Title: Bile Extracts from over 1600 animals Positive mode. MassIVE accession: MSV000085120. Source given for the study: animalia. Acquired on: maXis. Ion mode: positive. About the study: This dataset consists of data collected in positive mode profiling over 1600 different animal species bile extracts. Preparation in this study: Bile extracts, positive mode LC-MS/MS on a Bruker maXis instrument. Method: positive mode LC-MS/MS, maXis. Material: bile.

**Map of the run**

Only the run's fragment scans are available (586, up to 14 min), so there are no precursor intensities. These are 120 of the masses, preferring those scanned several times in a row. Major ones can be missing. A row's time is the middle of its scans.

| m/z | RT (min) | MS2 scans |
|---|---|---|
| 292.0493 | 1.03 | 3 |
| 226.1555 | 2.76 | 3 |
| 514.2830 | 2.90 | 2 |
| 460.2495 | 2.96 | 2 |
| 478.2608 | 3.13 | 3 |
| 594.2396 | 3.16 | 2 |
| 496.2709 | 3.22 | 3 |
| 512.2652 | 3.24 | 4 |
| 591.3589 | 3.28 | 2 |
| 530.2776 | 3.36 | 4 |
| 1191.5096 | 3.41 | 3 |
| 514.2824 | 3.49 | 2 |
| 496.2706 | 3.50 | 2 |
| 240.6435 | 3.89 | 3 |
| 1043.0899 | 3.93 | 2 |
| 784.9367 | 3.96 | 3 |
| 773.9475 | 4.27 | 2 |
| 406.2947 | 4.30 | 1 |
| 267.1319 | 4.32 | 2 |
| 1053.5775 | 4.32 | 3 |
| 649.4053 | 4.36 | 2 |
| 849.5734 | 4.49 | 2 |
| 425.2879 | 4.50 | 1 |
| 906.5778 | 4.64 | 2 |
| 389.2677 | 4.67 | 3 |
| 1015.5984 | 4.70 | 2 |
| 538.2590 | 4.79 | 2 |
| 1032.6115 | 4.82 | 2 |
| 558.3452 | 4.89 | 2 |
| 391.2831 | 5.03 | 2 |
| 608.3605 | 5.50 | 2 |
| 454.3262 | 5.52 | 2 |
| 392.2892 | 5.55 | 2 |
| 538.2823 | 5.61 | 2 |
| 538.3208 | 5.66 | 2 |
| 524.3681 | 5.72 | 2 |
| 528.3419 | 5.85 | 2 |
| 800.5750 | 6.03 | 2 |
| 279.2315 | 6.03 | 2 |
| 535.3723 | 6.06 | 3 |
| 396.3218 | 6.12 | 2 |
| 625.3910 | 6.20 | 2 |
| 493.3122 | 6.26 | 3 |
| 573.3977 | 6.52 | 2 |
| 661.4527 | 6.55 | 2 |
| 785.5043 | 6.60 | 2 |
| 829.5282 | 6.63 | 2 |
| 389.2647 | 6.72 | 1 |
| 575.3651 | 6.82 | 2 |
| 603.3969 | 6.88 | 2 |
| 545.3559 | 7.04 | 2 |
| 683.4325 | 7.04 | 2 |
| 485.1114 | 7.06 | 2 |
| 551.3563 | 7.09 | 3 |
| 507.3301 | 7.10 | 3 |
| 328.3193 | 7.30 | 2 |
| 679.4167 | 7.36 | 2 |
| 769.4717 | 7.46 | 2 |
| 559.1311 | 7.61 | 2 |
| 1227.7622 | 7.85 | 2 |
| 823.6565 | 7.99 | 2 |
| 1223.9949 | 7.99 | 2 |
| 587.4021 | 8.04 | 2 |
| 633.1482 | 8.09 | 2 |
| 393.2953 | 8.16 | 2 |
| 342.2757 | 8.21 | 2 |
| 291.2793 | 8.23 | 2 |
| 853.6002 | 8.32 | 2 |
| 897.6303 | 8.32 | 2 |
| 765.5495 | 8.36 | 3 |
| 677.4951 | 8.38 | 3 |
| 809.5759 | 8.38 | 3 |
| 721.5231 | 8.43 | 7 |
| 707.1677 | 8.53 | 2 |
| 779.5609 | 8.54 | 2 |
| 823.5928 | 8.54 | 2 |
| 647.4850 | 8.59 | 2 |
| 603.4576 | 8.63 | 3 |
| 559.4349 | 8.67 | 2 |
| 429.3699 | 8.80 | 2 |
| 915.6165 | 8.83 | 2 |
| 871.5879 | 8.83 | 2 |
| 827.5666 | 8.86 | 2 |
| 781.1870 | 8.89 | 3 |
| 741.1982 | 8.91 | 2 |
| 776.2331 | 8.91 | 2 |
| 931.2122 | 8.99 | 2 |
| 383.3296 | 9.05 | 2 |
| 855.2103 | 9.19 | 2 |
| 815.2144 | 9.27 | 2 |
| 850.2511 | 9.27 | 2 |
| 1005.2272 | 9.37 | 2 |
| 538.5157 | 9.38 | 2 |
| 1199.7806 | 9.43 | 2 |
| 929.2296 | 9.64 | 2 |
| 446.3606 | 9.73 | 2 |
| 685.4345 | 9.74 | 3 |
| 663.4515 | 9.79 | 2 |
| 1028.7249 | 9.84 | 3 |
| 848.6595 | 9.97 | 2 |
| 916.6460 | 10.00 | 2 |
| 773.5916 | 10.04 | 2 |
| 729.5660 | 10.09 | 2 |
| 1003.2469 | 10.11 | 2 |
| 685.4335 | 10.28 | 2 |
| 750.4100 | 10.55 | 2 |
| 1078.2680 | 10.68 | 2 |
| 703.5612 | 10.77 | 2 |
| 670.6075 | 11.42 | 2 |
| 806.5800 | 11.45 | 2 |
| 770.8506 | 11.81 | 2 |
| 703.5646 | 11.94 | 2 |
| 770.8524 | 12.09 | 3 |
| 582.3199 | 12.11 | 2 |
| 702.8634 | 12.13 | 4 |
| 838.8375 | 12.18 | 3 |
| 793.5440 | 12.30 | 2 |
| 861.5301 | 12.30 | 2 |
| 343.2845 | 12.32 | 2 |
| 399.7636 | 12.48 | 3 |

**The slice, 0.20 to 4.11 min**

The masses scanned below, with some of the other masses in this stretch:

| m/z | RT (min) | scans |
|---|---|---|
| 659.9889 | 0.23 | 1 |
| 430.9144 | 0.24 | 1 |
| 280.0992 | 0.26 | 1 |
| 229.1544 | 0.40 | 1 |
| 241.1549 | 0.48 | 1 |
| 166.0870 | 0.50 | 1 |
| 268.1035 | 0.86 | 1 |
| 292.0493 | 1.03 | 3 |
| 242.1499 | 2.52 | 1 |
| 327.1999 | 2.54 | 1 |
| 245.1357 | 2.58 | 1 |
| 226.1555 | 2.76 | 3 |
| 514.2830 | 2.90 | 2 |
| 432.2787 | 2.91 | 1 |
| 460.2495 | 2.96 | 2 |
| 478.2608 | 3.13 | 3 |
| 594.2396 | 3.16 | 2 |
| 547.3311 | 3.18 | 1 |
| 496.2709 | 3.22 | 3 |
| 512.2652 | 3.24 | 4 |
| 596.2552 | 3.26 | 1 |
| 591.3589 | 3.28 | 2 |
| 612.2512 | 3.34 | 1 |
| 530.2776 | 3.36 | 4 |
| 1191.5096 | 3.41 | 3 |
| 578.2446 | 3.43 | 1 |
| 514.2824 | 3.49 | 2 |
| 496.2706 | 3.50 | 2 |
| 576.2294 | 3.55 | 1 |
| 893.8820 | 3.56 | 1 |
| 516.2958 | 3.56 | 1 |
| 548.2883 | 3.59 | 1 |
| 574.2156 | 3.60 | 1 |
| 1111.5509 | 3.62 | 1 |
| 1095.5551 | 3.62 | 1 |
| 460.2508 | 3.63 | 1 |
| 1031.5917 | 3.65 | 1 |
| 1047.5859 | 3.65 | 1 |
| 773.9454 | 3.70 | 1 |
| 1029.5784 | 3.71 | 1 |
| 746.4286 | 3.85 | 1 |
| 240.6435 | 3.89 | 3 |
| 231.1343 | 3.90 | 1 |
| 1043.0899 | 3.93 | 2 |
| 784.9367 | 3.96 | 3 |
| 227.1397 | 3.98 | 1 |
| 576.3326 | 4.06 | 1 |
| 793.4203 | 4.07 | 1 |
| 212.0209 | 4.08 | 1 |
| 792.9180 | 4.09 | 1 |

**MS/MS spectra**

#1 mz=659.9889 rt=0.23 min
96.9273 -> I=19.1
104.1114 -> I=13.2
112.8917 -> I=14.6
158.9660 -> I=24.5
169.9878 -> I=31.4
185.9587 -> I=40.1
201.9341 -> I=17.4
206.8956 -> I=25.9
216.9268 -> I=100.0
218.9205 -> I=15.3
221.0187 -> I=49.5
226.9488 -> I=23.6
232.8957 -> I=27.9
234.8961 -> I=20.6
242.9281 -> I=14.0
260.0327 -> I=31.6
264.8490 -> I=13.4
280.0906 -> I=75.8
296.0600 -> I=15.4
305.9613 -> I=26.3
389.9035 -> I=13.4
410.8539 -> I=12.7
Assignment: Likely inorganic or metal-containing ion. A better scan would help confirm this.

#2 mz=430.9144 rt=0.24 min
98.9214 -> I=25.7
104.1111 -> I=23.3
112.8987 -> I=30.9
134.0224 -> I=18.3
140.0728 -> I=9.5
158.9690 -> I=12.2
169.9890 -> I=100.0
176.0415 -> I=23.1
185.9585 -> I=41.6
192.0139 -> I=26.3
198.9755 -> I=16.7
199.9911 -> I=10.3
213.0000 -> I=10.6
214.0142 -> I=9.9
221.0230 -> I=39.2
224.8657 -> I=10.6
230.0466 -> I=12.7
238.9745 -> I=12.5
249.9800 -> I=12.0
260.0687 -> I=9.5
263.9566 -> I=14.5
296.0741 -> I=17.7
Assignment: Likely salt cluster ion. A better scan would help confirm this.

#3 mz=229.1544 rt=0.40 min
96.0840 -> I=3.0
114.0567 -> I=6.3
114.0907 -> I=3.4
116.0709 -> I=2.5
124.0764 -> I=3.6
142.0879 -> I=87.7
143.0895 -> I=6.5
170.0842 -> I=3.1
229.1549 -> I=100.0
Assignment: [M]+ of C11H21N2O3; best candidate, uncertain: Tmap, CC(C(=O)N1CCCC1C(=O)[O-])[N+](C)(C)C.
Candidates, with the chance of each: Tmap, CC(C(=O)N1CCCC1C(=O)[O-])[N+](C)(C)C as [M]+, p=0.69; C[N+](C)(C)CCC(=O)N1CCCC1C(=O)O as [M]+ (in silico), p=0.03; other, p=0.28
Peaks: m/z 114.0567 C5H8NO2+; m/z 124.0764 C7H10NO+; m/z 142.0879 C7H12NO2+ loss of C4H9NO; m/z 229.1549 C11H21N2O3+ precursor

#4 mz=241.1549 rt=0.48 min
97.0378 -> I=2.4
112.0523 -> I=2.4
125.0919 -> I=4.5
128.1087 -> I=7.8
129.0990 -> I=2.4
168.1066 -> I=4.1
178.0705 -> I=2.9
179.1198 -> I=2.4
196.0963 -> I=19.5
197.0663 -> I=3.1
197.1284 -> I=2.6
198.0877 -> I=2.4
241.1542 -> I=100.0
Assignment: Ion formula C12H21N2O3+; adduct and structure open. A better scan would help confirm this.
Peaks: m/z 128.1087 C7H14NO+; m/z 179.1198 C10H15N2O+ loss of C2H6O2; m/z 196.0963 C10H14NO3+ loss of C2H7N; m/z 197.1284 C10H17N2O2+ loss of C2H4O; m/z 241.1542 C12H21N2O3+ precursor

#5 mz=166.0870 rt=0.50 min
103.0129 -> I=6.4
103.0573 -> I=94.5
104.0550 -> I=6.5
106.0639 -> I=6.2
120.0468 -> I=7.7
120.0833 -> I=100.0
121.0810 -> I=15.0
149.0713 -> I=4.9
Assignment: Tentative composition C9H12NO2+. A better scan would help confirm this. Some main peaks are unassigned, so the spectrum may be mixed.

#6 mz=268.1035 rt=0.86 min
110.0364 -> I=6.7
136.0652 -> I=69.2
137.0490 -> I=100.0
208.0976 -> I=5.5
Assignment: [M+H]+ of C10H13N5O4, probably Adenosine, Nc1ncnc2c1ncn2C1OC(CO)C(O)C1O. Likely class: Purine nucleosides.
Candidates for C10H13N5O4 [M+H]+, with the chance of each: Adenosine, Nc1ncnc2c1ncn2C1OC(CO)C(O)C1O, p=0.81; other, p=0.19

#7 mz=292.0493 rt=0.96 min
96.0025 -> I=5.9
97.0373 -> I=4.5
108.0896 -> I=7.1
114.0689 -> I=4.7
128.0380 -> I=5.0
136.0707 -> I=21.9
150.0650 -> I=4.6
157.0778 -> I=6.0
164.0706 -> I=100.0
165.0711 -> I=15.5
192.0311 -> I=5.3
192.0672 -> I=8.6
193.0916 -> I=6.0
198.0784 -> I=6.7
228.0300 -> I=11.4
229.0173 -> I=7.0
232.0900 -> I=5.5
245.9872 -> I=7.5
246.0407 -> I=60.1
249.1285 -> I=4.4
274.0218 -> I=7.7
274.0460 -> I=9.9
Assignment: Likely calcium adduct ion: CaC12H14NO5+.

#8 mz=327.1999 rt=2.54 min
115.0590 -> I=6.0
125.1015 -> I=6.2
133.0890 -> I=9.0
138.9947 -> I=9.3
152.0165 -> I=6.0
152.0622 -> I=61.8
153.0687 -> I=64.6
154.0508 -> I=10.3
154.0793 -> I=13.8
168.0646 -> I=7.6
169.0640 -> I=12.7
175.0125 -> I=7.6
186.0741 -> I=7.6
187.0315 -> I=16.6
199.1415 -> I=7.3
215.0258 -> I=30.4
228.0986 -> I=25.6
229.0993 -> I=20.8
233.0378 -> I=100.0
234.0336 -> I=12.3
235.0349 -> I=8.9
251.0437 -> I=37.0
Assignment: Tentative composition C14H31O8+. A better scan would help confirm this.

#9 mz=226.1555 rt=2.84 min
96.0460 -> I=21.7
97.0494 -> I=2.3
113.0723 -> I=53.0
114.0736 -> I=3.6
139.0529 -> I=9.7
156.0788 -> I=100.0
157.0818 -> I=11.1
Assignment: By mass alone: 113.0723 C5H9N2O+, 96.0460 C5H6NO+. No formula scored well. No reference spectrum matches.

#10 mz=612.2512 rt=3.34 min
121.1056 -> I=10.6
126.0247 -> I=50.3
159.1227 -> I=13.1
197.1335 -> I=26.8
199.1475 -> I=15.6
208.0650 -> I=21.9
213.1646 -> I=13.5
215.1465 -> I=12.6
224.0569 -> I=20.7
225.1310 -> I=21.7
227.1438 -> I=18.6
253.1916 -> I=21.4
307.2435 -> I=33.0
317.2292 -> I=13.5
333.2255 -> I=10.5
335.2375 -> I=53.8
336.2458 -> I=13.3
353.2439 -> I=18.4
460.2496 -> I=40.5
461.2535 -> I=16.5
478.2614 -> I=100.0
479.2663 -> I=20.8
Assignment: Tentative composition C26H46NO11S2+. Another ion of the same compound would help confirm this.
Peaks: m/z 197.1335 C15H17+; m/z 199.1475 C15H19+; m/z 208.0650 C7H14NO4S+; m/z 213.1646 C16H21+; m/z 215.1465 C12H23OS+; m/z 225.1310 C13H21OS+; m/z 227.1438 C16H19O+; m/z 335.2375 C24H31O+

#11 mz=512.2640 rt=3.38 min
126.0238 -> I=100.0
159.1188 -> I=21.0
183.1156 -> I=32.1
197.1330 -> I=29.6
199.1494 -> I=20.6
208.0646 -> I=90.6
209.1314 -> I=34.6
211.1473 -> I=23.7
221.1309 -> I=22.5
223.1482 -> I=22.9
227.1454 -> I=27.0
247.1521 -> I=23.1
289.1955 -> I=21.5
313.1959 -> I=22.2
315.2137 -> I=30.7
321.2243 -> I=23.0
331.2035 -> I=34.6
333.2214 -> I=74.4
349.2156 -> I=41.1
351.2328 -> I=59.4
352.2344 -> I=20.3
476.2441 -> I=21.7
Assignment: C26H42NO7S+; most likely C26H41NO7S as [M+H]+. No structure assigned.
Peaks: m/z 126.0238 C2H8NO3S+; m/z 183.1156 C14H15+; m/z 197.1330 C15H17+; m/z 199.1494 C15H19+; m/z 208.0646 C7H14NO4S+; m/z 209.1314 C16H17+; m/z 211.1473 C16H19+; m/z 221.1309 C17H17+; m/z 223.1482 C17H19+; m/z 313.1959 C24H25+; m/z 331.2035 C24H27O+; m/z 333.2214 C24H29O+; m/z 349.2156 C24H29O2+; m/z 476.2441 C26H38NO5S+ loss of 2 H2O

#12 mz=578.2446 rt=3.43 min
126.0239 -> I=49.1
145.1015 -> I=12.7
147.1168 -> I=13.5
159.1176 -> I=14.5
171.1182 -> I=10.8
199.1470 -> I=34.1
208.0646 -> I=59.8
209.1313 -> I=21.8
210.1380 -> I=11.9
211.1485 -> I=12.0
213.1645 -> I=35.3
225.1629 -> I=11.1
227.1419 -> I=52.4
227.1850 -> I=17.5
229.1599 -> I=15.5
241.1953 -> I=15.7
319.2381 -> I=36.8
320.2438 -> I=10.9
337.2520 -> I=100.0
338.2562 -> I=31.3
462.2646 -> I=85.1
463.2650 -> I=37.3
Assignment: [M+H-H2O]+ of C26H45NO10S2; a weak lead is 3-Sulfocholyltaurine, CC(CCC(=O)NCCS(=O)(=O)O)C1CCC2C3C(O)CC4CC(OS(=O)(=O)O)CCC4(C)C3CC(O)C12C or something close to it. Likely class: Steroids and steroid derivatives.
Candidates, with the chance of each: 3-Sulfocholyltaurine, CC(CCC(=O)NCCS(=O)(=O)O)C1CCC2C3C(O)CC4CC(OS(=O)(=O)O)CCC4(C)C3CC(O)C12C as [M+H-H2O]+, p=0.39; CC(CCC(=O)NCCS(=O)(=O)O)C1CCC2C3C(O)C=C4CC(OS(=O)(=O)O)CCC4(C)C3CCC12C as [M+H]+, p=0.06; CC(CCC(=O)NCCS(=O)(=O)O)C1CCC2C3C(OS(=O)(=O)O)CC4CC(O)CCC4(C)C3CC(O)C12C as [M+H-H2O]+, p=0.05; other, p=0.50
Peaks: m/z 145.1015 C11H13+; m/z 147.1168 C11H15+; m/z 159.1176 C12H15+; m/z 171.1182 C13H15+; m/z 199.1470 C15H19+; m/z 208.0646 C7H14NO4S+; m/z 209.1313 C16H17+; m/z 211.1485 C16H19+; m/z 213.1645 C16H21+; m/z 225.1629 C17H21+; m/z 227.1419 C16H19O+; m/z 227.1850 C14H27S+; m/z 229.1599 C16H21O+; m/z 241.1953 C18H25+; m/z 337.2520 C24H33O+

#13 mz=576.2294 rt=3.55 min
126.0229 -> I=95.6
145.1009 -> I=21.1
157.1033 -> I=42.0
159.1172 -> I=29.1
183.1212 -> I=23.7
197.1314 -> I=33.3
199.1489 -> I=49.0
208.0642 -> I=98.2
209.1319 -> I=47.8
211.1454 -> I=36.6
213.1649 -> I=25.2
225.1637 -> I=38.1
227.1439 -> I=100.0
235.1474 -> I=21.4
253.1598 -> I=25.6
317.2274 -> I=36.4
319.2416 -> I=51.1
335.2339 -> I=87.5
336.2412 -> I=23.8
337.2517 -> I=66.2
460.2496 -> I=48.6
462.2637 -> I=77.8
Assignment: Tentative composition C26H42NO9S2+. Likely class: Steroids and steroid derivatives.
Candidates for C26H43NO10S2 [M+H-H2O]+, with the chance of each: CC(CCC(=O)NCCS(=O)(=O)O)C1C=CC2C3C(O)CC4CC(OS(=O)(=O)O)CCC4(C)C3CC(O)C12C (in silico), p=0.17; other, p=0.83
Peaks: m/z 126.0229 C2H8NO3S+; m/z 145.1009 C11H13+; m/z 157.1033 C9H17S+; m/z 159.1172 C12H15+; m/z 183.1212 C11H19S+; m/z 197.1314 C15H17+; m/z 199.1489 C15H19+; m/z 208.0642 C7H14NO4S+; m/z 209.1319 C16H17+; m/z 213.1649 C16H21+; m/z 225.1637 C17H21+; m/z 227.1439 C16H19O+; m/z 235.1474 C18H19+; m/z 253.1598 C18H21O+; m/z 319.2416 C24H31+; m/z 337.2517 C24H33O+

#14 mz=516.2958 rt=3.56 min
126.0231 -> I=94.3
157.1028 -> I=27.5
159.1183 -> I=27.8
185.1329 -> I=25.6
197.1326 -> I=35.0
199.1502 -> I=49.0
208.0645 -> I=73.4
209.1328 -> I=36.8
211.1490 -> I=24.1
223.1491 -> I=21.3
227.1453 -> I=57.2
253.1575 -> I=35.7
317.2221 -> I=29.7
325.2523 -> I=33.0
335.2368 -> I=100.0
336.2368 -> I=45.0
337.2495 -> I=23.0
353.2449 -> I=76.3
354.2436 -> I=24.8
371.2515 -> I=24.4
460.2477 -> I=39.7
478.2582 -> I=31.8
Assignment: Tentative composition C26H46NO7S+.
Peaks: m/z 126.0231 C2H8NO3S+; m/z 157.1028 C12H13+; m/z 159.1183 C12H15+; m/z 185.1329 C14H17+; m/z 197.1326 C15H17+; m/z 208.0645 C7H14NO4S+; m/z 209.1328 C16H17+; m/z 211.1490 C16H19+; m/z 223.1491 C17H19+; m/z 253.1575 C18H21O+; m/z 325.2523 C23H33O+; m/z 335.2368 C24H31O+; m/z 336.2368 C20H34NOS+; m/z 353.2449 C24H33O2+

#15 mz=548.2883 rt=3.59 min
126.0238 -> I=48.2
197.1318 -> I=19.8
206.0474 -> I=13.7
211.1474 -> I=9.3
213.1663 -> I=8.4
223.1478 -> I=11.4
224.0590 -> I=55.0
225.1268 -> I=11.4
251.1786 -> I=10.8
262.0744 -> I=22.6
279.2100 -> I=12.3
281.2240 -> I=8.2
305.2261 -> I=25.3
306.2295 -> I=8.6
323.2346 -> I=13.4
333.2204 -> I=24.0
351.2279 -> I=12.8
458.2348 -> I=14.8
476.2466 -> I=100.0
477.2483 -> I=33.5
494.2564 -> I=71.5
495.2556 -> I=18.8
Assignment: Tentative composition C26H46NO9S+.
Peaks: m/z 126.0238 C2H8NO3S+; m/z 197.1318 C15H17+; m/z 206.0474 C7H12NO4S+; m/z 211.1474 C16H19+; m/z 223.1478 C17H19+; m/z 224.0590 C7H14NO5S+; m/z 225.1268 C16H17O+; m/z 251.1786 C19H23+; m/z 262.0744 C10H16NO5S+; m/z 279.2100 C21H27+; m/z 305.2261 C23H29+; m/z 323.2346 C23H31O+; m/z 333.2204 C24H29O+; m/z 476.2466 C26H38NO5S+; m/z 494.2564 C26H40NO6S+ loss of 3 H2O

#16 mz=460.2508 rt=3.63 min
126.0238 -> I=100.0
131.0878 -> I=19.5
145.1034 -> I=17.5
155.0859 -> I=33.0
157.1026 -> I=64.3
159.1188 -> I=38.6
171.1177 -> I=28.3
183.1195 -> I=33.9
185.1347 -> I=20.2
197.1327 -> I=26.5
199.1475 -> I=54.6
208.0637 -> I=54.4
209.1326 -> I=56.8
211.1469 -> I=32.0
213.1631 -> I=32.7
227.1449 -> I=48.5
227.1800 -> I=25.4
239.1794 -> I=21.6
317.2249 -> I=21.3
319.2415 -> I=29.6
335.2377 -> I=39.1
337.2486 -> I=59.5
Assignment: Tentative composition C26H38NO4S+. May be an in-source fragment.
Peaks: m/z 126.0238 C2H8NO3S+; m/z 131.0878 C7H15S+; m/z 145.1034 C8H17S+; m/z 155.0859 C12H11+; m/z 157.1026 C12H13+; m/z 171.1177 C13H15+; m/z 183.1195 C11H19S+; m/z 197.1327 C15H17+; m/z 199.1475 C15H19+; m/z 208.0637 C7H14NO4S+; m/z 209.1326 C16H17+; m/z 211.1469 C16H19+; m/z 213.1631 C16H21+; m/z 227.1800 C17H23+; m/z 239.1794 C18H23+; m/z 317.2249 C24H29+; m/z 319.2415 C24H31+

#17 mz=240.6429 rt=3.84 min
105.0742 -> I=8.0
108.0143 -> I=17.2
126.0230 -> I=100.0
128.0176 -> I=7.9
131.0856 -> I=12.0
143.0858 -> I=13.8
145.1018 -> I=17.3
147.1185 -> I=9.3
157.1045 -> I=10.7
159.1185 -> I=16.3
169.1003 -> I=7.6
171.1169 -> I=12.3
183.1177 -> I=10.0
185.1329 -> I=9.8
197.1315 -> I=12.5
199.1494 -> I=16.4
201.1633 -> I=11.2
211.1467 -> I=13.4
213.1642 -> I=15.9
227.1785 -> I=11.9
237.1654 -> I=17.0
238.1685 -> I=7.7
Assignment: No formula scored well. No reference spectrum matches.

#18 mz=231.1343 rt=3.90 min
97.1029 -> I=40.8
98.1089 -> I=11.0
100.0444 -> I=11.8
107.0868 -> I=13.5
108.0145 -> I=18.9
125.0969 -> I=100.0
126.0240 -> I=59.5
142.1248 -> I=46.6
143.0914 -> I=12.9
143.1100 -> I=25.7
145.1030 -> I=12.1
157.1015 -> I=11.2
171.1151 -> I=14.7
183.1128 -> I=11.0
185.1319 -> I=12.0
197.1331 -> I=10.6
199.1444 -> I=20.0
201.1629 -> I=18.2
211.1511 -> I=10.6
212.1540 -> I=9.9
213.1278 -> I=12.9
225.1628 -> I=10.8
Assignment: Precursor loses C2H4O2 to 171.1151. By mass alone: 97.1029 C7H13+. No formula scored well. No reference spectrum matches.

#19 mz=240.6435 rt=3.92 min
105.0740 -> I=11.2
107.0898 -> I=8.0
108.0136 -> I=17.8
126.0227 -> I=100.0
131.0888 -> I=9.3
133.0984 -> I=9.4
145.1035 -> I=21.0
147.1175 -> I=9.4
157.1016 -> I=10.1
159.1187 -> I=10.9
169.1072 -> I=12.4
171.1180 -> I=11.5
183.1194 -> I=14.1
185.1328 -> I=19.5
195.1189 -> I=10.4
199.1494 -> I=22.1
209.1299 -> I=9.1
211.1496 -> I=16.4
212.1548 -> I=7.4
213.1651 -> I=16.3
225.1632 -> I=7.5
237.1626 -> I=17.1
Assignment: No formula scored well. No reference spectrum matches.

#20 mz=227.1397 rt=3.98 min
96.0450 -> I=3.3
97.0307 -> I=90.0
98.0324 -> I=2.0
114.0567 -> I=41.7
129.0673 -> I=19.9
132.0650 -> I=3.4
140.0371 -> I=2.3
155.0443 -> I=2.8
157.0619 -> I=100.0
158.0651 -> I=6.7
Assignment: [M+H]+ of C11H18N2O3; best candidate, uncertain: pentobarbital, CCCC(C)C1(CC)C(=O)NC(=O)NC1=O. Likely class: Azolidines.
Candidates for C11H18N2O3 [M+H]+, with the chance of each: pentobarbital, CCCC(C)C1(CC)C(=O)NC(=O)NC1=O, p=0.57; 5-ethyl-5-pentan-3-yl-1,3-diazinane-2,4,6-trione, CCC(CC)C1(CC)C(=O)NC(=O)NC1=O, p=0.06; Amobarbital, CCC1(CCC(C)C)C(=O)N=C(O)NC1=O, p=0.06; 5-ethyl-1-pentan-2-yl-1,3-diazinane-2,4,6-trione, CCCC(C)N1C(=O)NC(=O)C(CC)C1=O, p=0.05; other, p=0.26
Peaks: m/z 114.0567 C5H8NO2+; m/z 129.0673 C5H9N2O2+ loss of C6H10O; m/z 157.0619 C6H9N2O3+ loss of C5H10

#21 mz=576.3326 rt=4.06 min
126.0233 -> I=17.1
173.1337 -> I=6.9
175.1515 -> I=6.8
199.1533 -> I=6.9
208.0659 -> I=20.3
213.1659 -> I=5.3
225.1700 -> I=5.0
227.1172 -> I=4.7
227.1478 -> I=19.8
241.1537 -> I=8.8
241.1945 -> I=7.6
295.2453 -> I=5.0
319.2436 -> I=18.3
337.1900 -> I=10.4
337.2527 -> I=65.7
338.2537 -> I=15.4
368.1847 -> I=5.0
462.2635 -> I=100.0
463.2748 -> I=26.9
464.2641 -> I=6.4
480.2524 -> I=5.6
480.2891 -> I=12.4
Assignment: Ranked ion formulas (unconfirmed): C32H50NO6S+ 0.09. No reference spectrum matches.

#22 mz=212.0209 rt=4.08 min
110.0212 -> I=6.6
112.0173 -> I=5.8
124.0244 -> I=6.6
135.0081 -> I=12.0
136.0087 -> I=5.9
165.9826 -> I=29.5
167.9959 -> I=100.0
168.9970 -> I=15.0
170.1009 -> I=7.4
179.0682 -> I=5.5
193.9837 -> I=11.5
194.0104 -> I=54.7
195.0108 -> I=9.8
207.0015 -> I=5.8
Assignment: Ion formula C9H10NOS2+; adduct and structure open. A better scan would help confirm this. Some main peaks are unassigned, so the spectrum may be mixed.

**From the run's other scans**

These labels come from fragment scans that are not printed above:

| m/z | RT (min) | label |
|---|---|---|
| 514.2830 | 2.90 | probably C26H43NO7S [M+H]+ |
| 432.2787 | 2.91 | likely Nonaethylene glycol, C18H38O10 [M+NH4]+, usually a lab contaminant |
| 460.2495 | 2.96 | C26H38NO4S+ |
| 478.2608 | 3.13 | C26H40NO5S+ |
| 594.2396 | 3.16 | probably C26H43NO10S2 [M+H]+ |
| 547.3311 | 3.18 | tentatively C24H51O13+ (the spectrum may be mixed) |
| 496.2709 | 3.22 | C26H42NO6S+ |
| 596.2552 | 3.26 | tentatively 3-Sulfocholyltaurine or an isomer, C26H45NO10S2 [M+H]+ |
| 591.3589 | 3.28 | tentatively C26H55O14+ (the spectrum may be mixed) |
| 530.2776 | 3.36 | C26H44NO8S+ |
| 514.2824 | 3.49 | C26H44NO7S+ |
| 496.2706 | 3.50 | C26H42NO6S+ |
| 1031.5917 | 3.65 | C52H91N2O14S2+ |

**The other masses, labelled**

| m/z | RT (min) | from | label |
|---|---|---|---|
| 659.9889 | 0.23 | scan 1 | probably an inorganic or metal-containing ion |
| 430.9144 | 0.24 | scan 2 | probably a salt cluster ion |
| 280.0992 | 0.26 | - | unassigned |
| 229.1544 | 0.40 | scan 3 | tentatively Tmap, C11H21N2O3 [M]+ |
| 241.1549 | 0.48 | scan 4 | probably C12H21N2O3+ |
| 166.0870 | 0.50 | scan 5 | tentatively C9H12NO2+ (the spectrum may be mixed) |
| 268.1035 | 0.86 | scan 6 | likely Adenosine, C10H13N5O4 [M+H]+ |
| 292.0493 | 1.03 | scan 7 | probably a calcium adduct ion |
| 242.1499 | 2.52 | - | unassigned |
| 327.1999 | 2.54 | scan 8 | tentatively C14H31O8+ |
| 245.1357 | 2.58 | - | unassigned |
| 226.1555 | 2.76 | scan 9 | unassigned |
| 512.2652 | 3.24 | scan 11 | probably C26H41NO7S [M+H]+ |
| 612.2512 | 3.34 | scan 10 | tentatively C26H46NO11S2+ |
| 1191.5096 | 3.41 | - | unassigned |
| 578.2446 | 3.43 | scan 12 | tentatively 3-Sulfocholyltaurine or an isomer, C26H45NO10S2 [M+H-H2O]+ |
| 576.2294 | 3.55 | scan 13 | tentatively C26H42NO9S2+ |
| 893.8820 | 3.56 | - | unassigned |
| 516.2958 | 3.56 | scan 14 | tentatively C26H46NO7S+ |
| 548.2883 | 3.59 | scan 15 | tentatively C26H46NO9S+ |
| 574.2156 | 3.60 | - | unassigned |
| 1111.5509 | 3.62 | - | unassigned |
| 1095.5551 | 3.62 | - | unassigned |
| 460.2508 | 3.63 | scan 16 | tentatively C26H38NO4S+ |
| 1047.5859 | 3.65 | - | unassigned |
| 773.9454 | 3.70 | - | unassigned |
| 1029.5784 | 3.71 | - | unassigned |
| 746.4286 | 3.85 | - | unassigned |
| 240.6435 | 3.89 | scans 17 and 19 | unassigned |
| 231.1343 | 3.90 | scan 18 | unassigned |
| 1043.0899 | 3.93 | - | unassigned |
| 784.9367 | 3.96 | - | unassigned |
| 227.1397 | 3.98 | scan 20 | tentatively pentobarbital, C11H18N2O3 [M+H]+ |
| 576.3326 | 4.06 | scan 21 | unassigned |
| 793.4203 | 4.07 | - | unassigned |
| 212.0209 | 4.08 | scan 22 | probably C9H10NOS2+ (the spectrum may be mixed) |
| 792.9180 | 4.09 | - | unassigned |